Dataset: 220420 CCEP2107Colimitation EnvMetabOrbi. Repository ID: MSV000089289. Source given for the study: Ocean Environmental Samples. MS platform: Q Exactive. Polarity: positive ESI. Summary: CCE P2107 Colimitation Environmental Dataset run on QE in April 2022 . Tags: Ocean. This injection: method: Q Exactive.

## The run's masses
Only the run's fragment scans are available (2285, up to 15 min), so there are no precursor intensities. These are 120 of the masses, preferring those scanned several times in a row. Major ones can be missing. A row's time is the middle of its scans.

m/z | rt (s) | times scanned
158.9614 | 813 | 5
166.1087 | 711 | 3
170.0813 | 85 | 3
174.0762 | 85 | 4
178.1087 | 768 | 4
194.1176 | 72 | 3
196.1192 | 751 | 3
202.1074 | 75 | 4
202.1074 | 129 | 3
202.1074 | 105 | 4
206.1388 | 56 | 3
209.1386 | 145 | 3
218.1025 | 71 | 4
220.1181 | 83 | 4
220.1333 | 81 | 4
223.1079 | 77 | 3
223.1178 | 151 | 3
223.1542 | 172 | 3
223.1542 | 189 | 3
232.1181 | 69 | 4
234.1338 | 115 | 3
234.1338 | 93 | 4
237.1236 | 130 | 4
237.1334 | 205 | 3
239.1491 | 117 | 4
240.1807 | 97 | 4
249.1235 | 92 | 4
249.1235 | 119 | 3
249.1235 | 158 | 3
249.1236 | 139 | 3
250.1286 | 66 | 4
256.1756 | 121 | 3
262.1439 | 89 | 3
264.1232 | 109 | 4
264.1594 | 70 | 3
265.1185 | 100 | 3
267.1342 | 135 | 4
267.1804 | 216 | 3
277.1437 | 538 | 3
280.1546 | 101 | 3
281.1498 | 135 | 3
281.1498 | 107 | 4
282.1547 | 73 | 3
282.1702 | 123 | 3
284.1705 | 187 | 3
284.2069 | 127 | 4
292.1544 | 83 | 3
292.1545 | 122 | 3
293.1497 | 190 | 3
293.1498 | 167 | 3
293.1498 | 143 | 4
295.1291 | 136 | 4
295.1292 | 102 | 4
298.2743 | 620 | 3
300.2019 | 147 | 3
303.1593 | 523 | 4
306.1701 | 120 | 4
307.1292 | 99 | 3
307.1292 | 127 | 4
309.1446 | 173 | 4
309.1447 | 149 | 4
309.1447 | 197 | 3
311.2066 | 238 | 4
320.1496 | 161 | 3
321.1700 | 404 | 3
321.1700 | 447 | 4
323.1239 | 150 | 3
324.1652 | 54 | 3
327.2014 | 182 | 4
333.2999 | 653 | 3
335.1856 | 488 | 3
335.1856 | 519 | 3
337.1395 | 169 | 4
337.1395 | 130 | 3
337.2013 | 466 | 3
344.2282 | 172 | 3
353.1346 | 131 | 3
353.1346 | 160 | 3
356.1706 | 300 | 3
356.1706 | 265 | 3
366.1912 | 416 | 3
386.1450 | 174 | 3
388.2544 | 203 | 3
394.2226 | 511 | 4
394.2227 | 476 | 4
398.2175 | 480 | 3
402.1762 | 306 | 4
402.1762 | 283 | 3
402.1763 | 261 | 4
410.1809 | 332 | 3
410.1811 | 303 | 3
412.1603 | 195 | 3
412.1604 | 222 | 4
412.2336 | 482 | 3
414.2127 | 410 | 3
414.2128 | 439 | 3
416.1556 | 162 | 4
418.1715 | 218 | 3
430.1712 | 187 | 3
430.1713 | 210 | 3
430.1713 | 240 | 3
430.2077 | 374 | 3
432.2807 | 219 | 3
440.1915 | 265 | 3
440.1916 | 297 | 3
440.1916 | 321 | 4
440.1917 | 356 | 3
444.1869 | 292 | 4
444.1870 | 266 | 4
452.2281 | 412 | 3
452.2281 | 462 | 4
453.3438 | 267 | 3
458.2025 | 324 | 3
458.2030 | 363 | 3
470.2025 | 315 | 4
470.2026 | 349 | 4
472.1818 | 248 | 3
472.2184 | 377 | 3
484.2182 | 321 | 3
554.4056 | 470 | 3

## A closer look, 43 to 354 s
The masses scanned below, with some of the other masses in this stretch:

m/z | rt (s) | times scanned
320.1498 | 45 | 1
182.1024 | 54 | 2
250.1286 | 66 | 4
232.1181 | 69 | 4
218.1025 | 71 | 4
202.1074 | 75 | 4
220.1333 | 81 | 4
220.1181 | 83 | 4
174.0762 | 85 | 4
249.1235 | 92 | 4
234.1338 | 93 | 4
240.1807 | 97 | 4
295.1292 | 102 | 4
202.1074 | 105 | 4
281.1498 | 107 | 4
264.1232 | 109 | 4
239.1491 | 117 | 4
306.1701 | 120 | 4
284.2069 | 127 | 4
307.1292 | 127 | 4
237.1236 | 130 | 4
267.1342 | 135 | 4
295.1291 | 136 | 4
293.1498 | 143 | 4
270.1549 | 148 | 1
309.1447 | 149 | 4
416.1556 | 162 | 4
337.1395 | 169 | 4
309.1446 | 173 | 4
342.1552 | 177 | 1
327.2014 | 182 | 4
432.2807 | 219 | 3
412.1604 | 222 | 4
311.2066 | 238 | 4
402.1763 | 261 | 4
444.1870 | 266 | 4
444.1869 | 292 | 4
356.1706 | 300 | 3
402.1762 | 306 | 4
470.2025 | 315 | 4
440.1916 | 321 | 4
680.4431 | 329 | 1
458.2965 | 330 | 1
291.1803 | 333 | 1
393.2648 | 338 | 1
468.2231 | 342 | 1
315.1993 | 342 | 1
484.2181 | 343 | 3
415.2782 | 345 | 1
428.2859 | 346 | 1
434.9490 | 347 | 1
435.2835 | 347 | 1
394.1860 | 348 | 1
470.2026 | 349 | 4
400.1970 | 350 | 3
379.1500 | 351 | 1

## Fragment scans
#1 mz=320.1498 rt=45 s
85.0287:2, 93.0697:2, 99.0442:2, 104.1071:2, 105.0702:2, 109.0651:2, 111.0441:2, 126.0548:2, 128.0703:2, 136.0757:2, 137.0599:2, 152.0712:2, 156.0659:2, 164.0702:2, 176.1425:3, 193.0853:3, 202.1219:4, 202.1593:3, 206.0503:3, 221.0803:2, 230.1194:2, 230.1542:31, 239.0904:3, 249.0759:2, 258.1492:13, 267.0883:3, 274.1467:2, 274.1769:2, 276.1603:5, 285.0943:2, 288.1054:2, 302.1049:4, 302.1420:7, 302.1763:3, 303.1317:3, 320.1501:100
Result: Tentative composition C17H22NO5+. This spectrum alone may not be enough to confirm it. (p = 0.59).
Fragment ions: m/z 85.0287 C4H5O2+ | m/z 93.0697 C7H9+ | m/z 99.0442 C5H7O2+ | m/z 104.1071 C5H14NO+ | m/z 105.0702 C8H9+ | m/z 109.0651 C7H9O+ | m/z 111.0441 C6H7O2+ | m/z 126.0548 C6H8NO2+ | m/z 128.0703 C6H10NO2+ | m/z 136.0757 C8H10NO+ | m/z 137.0599 C8H9O2+ | m/z 152.0712 C8H10NO2+ | m/z 156.0659 C7H10NO3+ | m/z 164.0702 C9H10NO2+ | m/z 193.0853 C11H13O3+ | m/z 202.1219 C13H16NO+ | m/z 202.1593 C14H20N+ | m/z 221.0803 C12H13O4+ | m/z 230.1542 C15H20NO+ | m/z 249.0759 C13H13O5+ | m/z 258.1492 C16H20NO2+ | m/z 276.1603 C16H22NO3+ | m/z 320.1501 precursor

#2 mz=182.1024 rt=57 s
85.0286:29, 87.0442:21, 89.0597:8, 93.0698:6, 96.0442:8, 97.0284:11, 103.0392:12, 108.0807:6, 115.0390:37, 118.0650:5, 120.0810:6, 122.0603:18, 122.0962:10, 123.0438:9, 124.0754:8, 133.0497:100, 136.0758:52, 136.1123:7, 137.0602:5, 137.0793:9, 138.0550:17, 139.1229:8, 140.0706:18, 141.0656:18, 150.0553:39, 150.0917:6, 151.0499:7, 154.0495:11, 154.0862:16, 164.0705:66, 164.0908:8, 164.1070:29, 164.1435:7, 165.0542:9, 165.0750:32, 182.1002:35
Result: C6H16NO5+; most likely C6H12O5 as [M+NH4]+. No structure assigned.

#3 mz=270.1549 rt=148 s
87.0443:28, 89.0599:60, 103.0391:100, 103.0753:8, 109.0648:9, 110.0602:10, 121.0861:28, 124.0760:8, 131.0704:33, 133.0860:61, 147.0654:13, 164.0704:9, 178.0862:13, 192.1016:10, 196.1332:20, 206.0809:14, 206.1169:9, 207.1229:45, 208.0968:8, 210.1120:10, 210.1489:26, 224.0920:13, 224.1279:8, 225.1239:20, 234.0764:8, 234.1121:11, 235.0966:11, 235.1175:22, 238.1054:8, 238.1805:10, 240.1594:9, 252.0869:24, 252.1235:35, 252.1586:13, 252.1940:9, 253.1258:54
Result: Tentative composition C10H24NO7+. (p = 0.80).
Fragment ions: m/z 87.0443 C4H7O2+ | m/z 89.0599 C4H9O2+ | m/z 103.0391 C4H7O3+ | m/z 103.0753 C5H11O2+ | m/z 109.0648 C7H9O+ | m/z 110.0602 C6H8NO+ | m/z 121.0861 C5H13O3+ | m/z 124.0760 C7H10NO+ | m/z 131.0704 C6H11O3+ | m/z 133.0860 C6H13O3+ | m/z 147.0654 C6H11O4+ | m/z 207.1229 C9H19O5+ | m/z 235.1175 C10H19O6+

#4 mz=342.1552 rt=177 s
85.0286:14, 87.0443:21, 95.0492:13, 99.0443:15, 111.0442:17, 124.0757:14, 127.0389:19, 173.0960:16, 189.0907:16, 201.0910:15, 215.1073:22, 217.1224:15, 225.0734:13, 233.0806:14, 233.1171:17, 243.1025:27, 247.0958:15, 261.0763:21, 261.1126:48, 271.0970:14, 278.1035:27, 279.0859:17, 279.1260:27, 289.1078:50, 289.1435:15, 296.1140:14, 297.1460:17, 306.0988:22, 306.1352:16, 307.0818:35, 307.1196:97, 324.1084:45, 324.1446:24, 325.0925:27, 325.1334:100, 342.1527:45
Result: Ion formula C16H24NO7+; adduct and structure open. (p = 1.00).
Fragment ions: m/z 85.0286 C4H5O2+ | m/z 87.0443 C4H7O2+ | m/z 95.0492 C6H7O+ | m/z 99.0443 C5H7O2+ | m/z 111.0442 C6H7O2+ | m/z 127.0389 C6H7O3+ | m/z 173.0960 C12H13O+ | m/z 189.0907 C12H13O2+ | m/z 201.0910 C13H13O2+ | m/z 215.1073 C14H15O2+ | m/z 217.1224 C14H17O2+ | m/z 233.0806 C13H13O4+ | m/z 233.1171 C14H17O3+ | m/z 243.1025 C15H15O3+ | m/z 247.0958 C14H15O4+ | m/z 261.0763 C14H13O5+ | m/z 261.1126 C15H17O4+ | m/z 271.0970 C16H15O4+ | m/z 278.1035 C14H16NO5+ | m/z 279.0859 C14H15O6+ | m/z 289.1078 C16H17O5+ | m/z 296.1140 C14H18NO6+ | m/z 324.1446 C16H22NO6+ | m/z 342.1527 precursor

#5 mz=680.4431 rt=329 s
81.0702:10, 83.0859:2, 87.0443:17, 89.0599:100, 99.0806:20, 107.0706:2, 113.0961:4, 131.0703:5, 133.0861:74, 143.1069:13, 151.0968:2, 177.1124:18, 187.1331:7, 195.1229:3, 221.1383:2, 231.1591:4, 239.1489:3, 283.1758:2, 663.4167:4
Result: [M+NH4]+ of C30H62O15; a weak lead is OCCOCCOCCOCCOCCOCCOCCCCOCCOCCOCCOCCOCCOCCOCCO or something close to it. (p = 0.52). Class: Organooxygen compounds.
Fragment ions: m/z 81.0702 C6H9+ | m/z 87.0443 C4H7O2+ | m/z 89.0599 C4H9O2+ | m/z 99.0806 C6H11O+ | m/z 113.0961 C7H13O+ | m/z 131.0703 C6H11O3+ | m/z 133.0861 C6H13O3+ | m/z 143.1069 C8H15O2+ | m/z 177.1124 C8H17O4+ | m/z 187.1331 C10H19O3+

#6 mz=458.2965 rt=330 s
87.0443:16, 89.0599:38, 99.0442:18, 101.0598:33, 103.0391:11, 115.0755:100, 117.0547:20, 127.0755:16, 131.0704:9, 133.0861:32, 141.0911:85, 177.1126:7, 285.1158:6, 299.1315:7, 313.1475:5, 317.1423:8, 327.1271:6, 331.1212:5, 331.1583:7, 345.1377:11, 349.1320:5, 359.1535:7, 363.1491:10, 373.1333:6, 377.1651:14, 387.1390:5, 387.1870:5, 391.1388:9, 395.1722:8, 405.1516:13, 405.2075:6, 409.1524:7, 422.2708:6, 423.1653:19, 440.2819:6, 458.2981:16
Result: C20H44NO10+; most likely C20H40O10 as [M+NH4]+. No structure assigned. (p = 0.80).
Fragment ions: m/z 87.0443 C4H7O2+ | m/z 89.0599 C4H9O2+ | m/z 99.0442 C5H7O2+ | m/z 101.0598 C5H9O2+ | m/z 103.0391 C4H7O3+ | m/z 115.0755 C6H11O2+ | m/z 117.0547 C5H9O3+ | m/z 127.0755 C7H11O2+ | m/z 131.0704 C6H11O3+ | m/z 133.0861 C6H13O3+ | m/z 141.0911 C8H13O2+ | m/z 177.1126 C8H17O4+ | m/z 458.2981 precursor

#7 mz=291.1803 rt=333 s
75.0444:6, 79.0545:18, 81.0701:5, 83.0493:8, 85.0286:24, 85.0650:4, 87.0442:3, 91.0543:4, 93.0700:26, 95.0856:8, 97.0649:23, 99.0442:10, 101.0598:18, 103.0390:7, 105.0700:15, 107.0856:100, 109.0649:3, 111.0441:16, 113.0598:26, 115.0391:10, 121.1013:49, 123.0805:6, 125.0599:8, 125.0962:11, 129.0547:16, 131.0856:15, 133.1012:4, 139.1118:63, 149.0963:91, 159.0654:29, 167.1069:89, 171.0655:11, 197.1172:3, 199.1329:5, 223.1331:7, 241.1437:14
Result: C14H27O6+; most likely C14H26O6 as [M+H]+. No structure assigned. (p = 0.88).
Fragment ions: m/z 75.0444 C3H7O2+ | m/z 79.0545 C6H7+ | m/z 81.0701 C6H9+ | m/z 83.0493 C5H7O+ | m/z 85.0286 C4H5O2+ | m/z 91.0543 C7H7+ | m/z 93.0700 C7H9+ | m/z 95.0856 C7H11+ | m/z 97.0649 C6H9O+ | m/z 99.0442 C5H7O2+ | m/z 101.0598 C5H9O2+ | m/z 103.0390 C4H7O3+ | m/z 105.0700 C8H9+ | m/z 107.0856 C8H11+ | m/z 111.0441 C6H7O2+ | m/z 113.0598 C6H9O2+ | m/z 115.0391 C5H7O3+ | m/z 121.1013 C9H13+ | m/z 123.0805 C8H11O+ | m/z 125.0599 C7H9O2+ | m/z 125.0962 C8H13O+ | m/z 129.0547 C6H9O3+ | m/z 131.0856 C10H11+ | m/z 133.1012 C10H13+ | m/z 139.1118 C9H15O+ | m/z 149.0963 C10H13O+ | m/z 159.0654 C7H11O4+ | m/z 199.1329 C11H19O3+ | m/z 223.1331 C13H19O3+ | m/z 241.1437 C13H21O4+

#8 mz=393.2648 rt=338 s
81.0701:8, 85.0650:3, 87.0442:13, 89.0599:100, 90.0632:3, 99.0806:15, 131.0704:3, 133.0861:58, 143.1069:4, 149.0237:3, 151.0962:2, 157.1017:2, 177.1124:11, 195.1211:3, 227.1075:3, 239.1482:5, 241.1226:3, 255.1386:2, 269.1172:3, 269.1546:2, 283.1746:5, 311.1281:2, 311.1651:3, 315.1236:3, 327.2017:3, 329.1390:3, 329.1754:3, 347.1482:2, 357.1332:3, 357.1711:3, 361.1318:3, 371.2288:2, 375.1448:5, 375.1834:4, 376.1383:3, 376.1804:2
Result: Tentative composition C23H37O5+. (p = 0.70).
Fragment ions: m/z 81.0701 C6H9+ | m/z 87.0442 C4H7O2+ | m/z 99.0806 C6H11O+ | m/z 143.1069 C8H15O2+

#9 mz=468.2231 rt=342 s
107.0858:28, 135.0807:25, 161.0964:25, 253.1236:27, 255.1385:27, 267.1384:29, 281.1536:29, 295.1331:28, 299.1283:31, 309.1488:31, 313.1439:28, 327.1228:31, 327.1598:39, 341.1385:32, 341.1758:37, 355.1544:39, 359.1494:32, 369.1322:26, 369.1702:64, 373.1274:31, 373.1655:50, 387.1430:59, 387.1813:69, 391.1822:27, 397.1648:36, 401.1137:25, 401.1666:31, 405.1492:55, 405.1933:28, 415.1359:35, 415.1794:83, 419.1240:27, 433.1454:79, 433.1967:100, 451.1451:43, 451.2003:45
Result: C23H34NO9+; most likely C23H30O9 as [M+NH4]+. No structure assigned.

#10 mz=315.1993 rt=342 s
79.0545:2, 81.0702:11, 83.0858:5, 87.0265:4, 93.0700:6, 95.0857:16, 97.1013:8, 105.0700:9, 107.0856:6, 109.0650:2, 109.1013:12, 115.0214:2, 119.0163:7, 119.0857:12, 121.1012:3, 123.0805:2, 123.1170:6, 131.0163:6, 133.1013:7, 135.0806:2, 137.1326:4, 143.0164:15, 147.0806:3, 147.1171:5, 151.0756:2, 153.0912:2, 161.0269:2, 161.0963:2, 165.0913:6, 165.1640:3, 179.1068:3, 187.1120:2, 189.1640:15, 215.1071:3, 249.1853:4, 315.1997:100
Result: By mass alone: 165.1640 C12H21+, 153.0912 C9H13O2+, 137.1326 C10H17+, 123.1170 C9H15+, 123.0805 C8H11O+, 121.1012 C9H13+, 109.1013 C8H13+, 109.0650 C7H9O+, 107.0856 C8H11+, 105.0700 C8H9+, 97.1013 C7H13+, 95.0857 C7H11+, 93.0700 C7H9+, 83.0858 C6H11+, 81.0702 C6H9+, 79.0545 C6H7+. Formula candidates: C17H31O3S+ 0.50. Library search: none.

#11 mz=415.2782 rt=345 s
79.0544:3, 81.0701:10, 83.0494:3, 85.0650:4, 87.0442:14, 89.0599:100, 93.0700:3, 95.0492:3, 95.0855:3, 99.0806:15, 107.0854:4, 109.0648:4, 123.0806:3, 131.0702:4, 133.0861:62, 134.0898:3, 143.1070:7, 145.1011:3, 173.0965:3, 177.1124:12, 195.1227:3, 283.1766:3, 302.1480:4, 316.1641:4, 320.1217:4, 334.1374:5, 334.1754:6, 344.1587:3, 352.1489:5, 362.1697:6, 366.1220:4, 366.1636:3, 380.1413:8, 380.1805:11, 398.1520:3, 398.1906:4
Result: By mass alone: 143.1070 C8H15O2+, 133.0861 C6H13O3+, 99.0806 C6H11O+, 89.0599 C4H9O2+, 87.0442 C4H7O2+, 81.0701 C6H9+. No formula scored well. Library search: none.

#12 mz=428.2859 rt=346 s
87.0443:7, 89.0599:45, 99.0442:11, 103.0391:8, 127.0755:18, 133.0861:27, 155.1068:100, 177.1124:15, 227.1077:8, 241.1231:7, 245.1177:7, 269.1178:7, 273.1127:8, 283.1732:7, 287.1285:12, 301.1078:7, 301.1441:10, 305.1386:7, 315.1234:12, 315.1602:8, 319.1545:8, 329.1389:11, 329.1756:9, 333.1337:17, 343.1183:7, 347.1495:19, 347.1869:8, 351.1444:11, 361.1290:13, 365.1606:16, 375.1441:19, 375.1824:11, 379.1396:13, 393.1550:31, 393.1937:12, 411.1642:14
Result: C19H42NO9+; most likely C19H38O9 as [M+NH4]+. No structure assigned. (p = 0.83).
Fragment ions: m/z 87.0443 C4H7O2+ | m/z 89.0599 C4H9O2+ | m/z 99.0442 C5H7O2+ | m/z 103.0391 C4H7O3+ | m/z 127.0755 C7H11O2+ | m/z 133.0861 C6H13O3+ | m/z 155.1068 C9H15O2+ | m/z 177.1124 C8H17O4+ | m/z 227.1077 C15H15O2+

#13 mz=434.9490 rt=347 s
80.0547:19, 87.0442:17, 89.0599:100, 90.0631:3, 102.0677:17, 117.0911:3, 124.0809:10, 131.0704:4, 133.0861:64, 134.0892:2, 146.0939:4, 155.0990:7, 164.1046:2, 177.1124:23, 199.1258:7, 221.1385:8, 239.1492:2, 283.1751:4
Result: By mass alone: 133.0861 C6H13O3+, 89.0599 C4H9O2+, 87.0442 C4H7O2+. No formula scored well. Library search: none.

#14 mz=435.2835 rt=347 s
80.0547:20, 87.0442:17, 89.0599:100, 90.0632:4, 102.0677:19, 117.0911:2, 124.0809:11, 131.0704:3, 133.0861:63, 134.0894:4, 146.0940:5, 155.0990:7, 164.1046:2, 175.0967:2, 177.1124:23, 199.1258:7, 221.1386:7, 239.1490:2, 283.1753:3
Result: By mass alone: 133.0861 C6H13O3+, 89.0599 C4H9O2+, 87.0442 C4H7O2+. No formula scored well. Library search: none.

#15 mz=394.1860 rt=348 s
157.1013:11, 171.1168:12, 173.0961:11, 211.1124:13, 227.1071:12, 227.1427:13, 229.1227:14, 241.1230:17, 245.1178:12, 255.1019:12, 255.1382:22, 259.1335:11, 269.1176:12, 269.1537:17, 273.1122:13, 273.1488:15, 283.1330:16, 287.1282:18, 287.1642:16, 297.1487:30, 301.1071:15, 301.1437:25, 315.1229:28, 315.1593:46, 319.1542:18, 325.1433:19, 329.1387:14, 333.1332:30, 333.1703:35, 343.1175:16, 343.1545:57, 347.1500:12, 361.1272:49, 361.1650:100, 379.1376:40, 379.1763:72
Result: Tentative composition C20H28NO7+. (p = 0.80).
Fragment ions: m/z 157.1013 C12H13+ | m/z 171.1168 C13H15+ | m/z 173.0961 C12H13O+ | m/z 211.1124 C15H15O+ | m/z 227.1071 C15H15O2+ | m/z 227.1427 C16H19O+ | m/z 229.1227 C15H17O2+ | m/z 241.1230 C16H17O2+ | m/z 245.1178 C15H17O3+ | m/z 255.1382 C17H19O2+ | m/z 259.1335 C16H19O3+ | m/z 269.1176 C17H17O3+ | m/z 269.1537 C18H21O2+ | m/z 273.1122 C16H17O4+ | m/z 273.1488 C17H21O3+ | m/z 283.1330 C18H19O3+ | m/z 287.1282 C17H19O4+ | m/z 287.1642 C18H23O3+ | m/z 297.1487 C19H21O3+ | m/z 301.1071 C17H17O5+ | m/z 301.1437 C18H21O4+ | m/z 315.1229 C18H19O5+ | m/z 315.1593 C19H23O4+ | m/z 319.1542 C18H23O5+ | m/z 329.1387 C19H21O5+ | m/z 333.1332 C18H21O6+ | m/z 333.1703 C19H25O5+ | m/z 347.1500 C19H23O6+

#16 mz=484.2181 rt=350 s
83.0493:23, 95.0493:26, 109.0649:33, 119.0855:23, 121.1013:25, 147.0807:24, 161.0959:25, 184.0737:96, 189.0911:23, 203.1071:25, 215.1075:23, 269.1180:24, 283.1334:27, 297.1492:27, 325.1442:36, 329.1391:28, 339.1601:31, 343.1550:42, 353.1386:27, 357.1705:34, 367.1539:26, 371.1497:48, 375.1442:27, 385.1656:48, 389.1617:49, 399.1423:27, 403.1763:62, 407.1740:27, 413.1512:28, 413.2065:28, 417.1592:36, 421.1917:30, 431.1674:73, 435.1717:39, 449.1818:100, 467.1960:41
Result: Precursor loses H2O + NH3 to 449.1818. By mass alone: 161.0959 C11H13O+, 121.1013 C9H13+, 119.0855 C9H11+, 109.0649 C7H9O+, 95.0493 C6H7O+, 83.0493 C5H7O+. No formula scored well. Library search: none.

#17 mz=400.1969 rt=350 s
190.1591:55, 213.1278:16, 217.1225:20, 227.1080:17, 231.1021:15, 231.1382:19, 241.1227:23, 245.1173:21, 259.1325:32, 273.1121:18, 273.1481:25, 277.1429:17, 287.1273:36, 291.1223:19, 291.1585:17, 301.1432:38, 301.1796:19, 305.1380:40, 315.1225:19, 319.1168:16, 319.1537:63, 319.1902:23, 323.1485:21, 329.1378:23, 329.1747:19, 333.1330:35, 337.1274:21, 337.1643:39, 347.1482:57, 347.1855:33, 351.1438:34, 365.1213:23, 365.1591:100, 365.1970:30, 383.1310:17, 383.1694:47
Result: Ion formula C19H30NO8+; adduct and structure open. (p = 1.00).
Fragment ions: m/z 190.1591 C13H20N+ | m/z 213.1278 C15H17O+ | m/z 217.1225 C14H17O2+ | m/z 231.1382 C15H19O2+ | m/z 241.1227 C16H17O2+ | m/z 259.1325 C16H19O3+ | m/z 273.1121 C16H17O4+ | m/z 273.1481 C17H21O3+ | m/z 277.1429 C16H21O4+ | m/z 287.1273 C17H19O4+ | m/z 291.1223 C16H19O5+ | m/z 291.1585 C17H23O4+ | m/z 301.1432 C18H21O4+ | m/z 305.1380 C17H21O5+ | m/z 315.1225 C18H19O5+ | m/z 319.1537 C18H23O5+ | m/z 323.1485 C17H23O6+ | m/z 329.1378 C19H21O5+ | m/z 333.1330 C18H21O6+ | m/z 337.1643 C18H25O6+ | m/z 347.1482 C19H23O6+ | m/z 351.1438 C18H23O7+ | m/z 365.1591 C19H25O7+ | m/z 383.1694 C19H27O8+

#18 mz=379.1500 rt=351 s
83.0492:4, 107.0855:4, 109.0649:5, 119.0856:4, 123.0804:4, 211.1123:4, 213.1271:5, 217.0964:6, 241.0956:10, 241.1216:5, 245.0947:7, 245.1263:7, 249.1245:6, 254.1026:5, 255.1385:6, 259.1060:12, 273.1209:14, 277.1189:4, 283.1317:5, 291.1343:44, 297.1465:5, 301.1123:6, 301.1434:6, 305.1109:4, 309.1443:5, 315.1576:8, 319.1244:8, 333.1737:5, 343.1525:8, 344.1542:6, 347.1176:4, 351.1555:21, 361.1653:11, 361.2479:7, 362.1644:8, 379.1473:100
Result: Precursor loses CO to 351.1555, C6H10O5 to 217.0964. By mass alone: 123.0804 C8H11O+, 119.0856 C9H11+, 109.0649 C7H9O+, 107.0855 C8H11+, 83.0492 C5H7O+. No formula scored well. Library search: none.

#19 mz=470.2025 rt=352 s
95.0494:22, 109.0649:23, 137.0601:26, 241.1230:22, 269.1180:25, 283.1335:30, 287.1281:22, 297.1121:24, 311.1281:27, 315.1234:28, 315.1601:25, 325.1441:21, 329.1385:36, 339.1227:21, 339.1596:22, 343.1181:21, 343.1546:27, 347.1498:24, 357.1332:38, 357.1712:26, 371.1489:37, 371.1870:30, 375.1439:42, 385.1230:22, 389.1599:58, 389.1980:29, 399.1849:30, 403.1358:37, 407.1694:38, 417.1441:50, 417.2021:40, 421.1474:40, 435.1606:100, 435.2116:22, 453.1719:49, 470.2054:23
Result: C22H32NO10+; most likely C22H28O10 as [M+NH4]+. No structure assigned. (p = 0.93).
Fragment ions: m/z 95.0494 C6H7O+ | m/z 109.0649 C7H9O+ | m/z 137.0601 C8H9O2+ | m/z 241.1230 C16H17O2+ | m/z 287.1281 C17H19O4+ | m/z 311.1281 C19H19O4+ | m/z 315.1601 C19H23O4+ | m/z 325.1441 C20H21O4+ | m/z 329.1385 C19H21O5+ | m/z 339.1227 C20H19O5+ | m/z 339.1596 C21H23O4+ | m/z 343.1181 C19H19O6+ | m/z 343.1546 C20H23O5+ | m/z 347.1498 C19H23O6+ | m/z 357.1332 C20H21O6+ | m/z 371.1489 C21H23O6+ | m/z 375.1439 C20H23O7+ | m/z 389.1599 C21H25O7+ | m/z 407.1694 C21H27O8+ | m/z 470.2054 precursor

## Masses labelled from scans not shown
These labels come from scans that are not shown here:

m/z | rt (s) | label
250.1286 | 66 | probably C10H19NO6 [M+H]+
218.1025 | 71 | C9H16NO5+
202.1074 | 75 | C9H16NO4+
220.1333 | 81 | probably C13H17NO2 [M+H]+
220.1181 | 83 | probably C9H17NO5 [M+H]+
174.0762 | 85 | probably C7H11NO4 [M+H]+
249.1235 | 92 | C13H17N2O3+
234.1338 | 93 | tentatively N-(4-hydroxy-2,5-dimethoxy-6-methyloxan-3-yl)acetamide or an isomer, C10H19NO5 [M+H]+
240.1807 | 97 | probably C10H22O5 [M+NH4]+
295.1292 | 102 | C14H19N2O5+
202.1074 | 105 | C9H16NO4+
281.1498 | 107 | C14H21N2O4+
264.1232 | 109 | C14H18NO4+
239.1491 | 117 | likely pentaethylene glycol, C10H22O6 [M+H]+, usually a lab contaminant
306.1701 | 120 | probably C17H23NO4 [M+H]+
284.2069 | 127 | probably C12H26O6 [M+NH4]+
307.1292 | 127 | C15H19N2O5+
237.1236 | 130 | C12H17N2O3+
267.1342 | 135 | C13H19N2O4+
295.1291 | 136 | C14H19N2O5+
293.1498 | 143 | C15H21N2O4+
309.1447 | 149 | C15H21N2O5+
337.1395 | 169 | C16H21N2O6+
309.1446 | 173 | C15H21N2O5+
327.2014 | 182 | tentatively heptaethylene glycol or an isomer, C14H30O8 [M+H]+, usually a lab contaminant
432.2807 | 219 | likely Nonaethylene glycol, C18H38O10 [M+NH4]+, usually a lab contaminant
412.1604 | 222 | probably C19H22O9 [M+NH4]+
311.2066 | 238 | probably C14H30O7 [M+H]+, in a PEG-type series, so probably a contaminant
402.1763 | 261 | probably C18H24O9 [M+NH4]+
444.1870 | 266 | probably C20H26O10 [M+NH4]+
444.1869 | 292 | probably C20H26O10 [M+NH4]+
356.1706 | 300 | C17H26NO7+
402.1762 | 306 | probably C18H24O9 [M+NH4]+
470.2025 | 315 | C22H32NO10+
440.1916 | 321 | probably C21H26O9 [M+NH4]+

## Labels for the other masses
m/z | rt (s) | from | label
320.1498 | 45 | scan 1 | tentatively C17H22NO5+
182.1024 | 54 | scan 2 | probably C6H12O5 [M+NH4]+
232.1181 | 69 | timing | probably [M+H-H2O]+ of the molecule that gives 250.1286 (C10H19NO6)
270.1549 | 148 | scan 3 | tentatively C10H24NO7+
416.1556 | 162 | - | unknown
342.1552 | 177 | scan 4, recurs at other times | C16H24NO7+ (perhaps background, or a peak's tail)
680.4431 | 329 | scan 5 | tentatively OCCOCCOCCOCCOCCOCCOCCCCOCCOCCOCCOCCOCCOCCOCCO or an isomer, C30H62O15 [M+NH4]+, usually a lab contaminant
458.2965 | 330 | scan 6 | probably C20H40O10 [M+NH4]+
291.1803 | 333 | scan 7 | probably C14H26O6 [M+H]+
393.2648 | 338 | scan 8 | tentatively C23H37O5+
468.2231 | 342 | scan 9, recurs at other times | probably C23H30O9 [M+NH4]+ (perhaps background, or a peak's tail)
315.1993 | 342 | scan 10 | unknown
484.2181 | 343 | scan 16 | unknown
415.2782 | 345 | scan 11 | unknown
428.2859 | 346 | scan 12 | probably C19H38O9 [M+NH4]+, in a PEG-type series, so probably a contaminant
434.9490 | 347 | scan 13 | unknown
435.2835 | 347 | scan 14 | unknown
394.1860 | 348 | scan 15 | tentatively C20H28NO7+
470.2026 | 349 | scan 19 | probably C22H28O10 [M+NH4]+
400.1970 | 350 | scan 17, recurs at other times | C19H30NO8+ (perhaps background, or a peak's tail)
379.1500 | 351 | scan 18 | unknown

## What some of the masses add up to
- At 66 s, 2 masses probably come from one molecule, C10H19NO6: 250.1286 [M+H]+ and 232.1181 [M+H-H2O]+.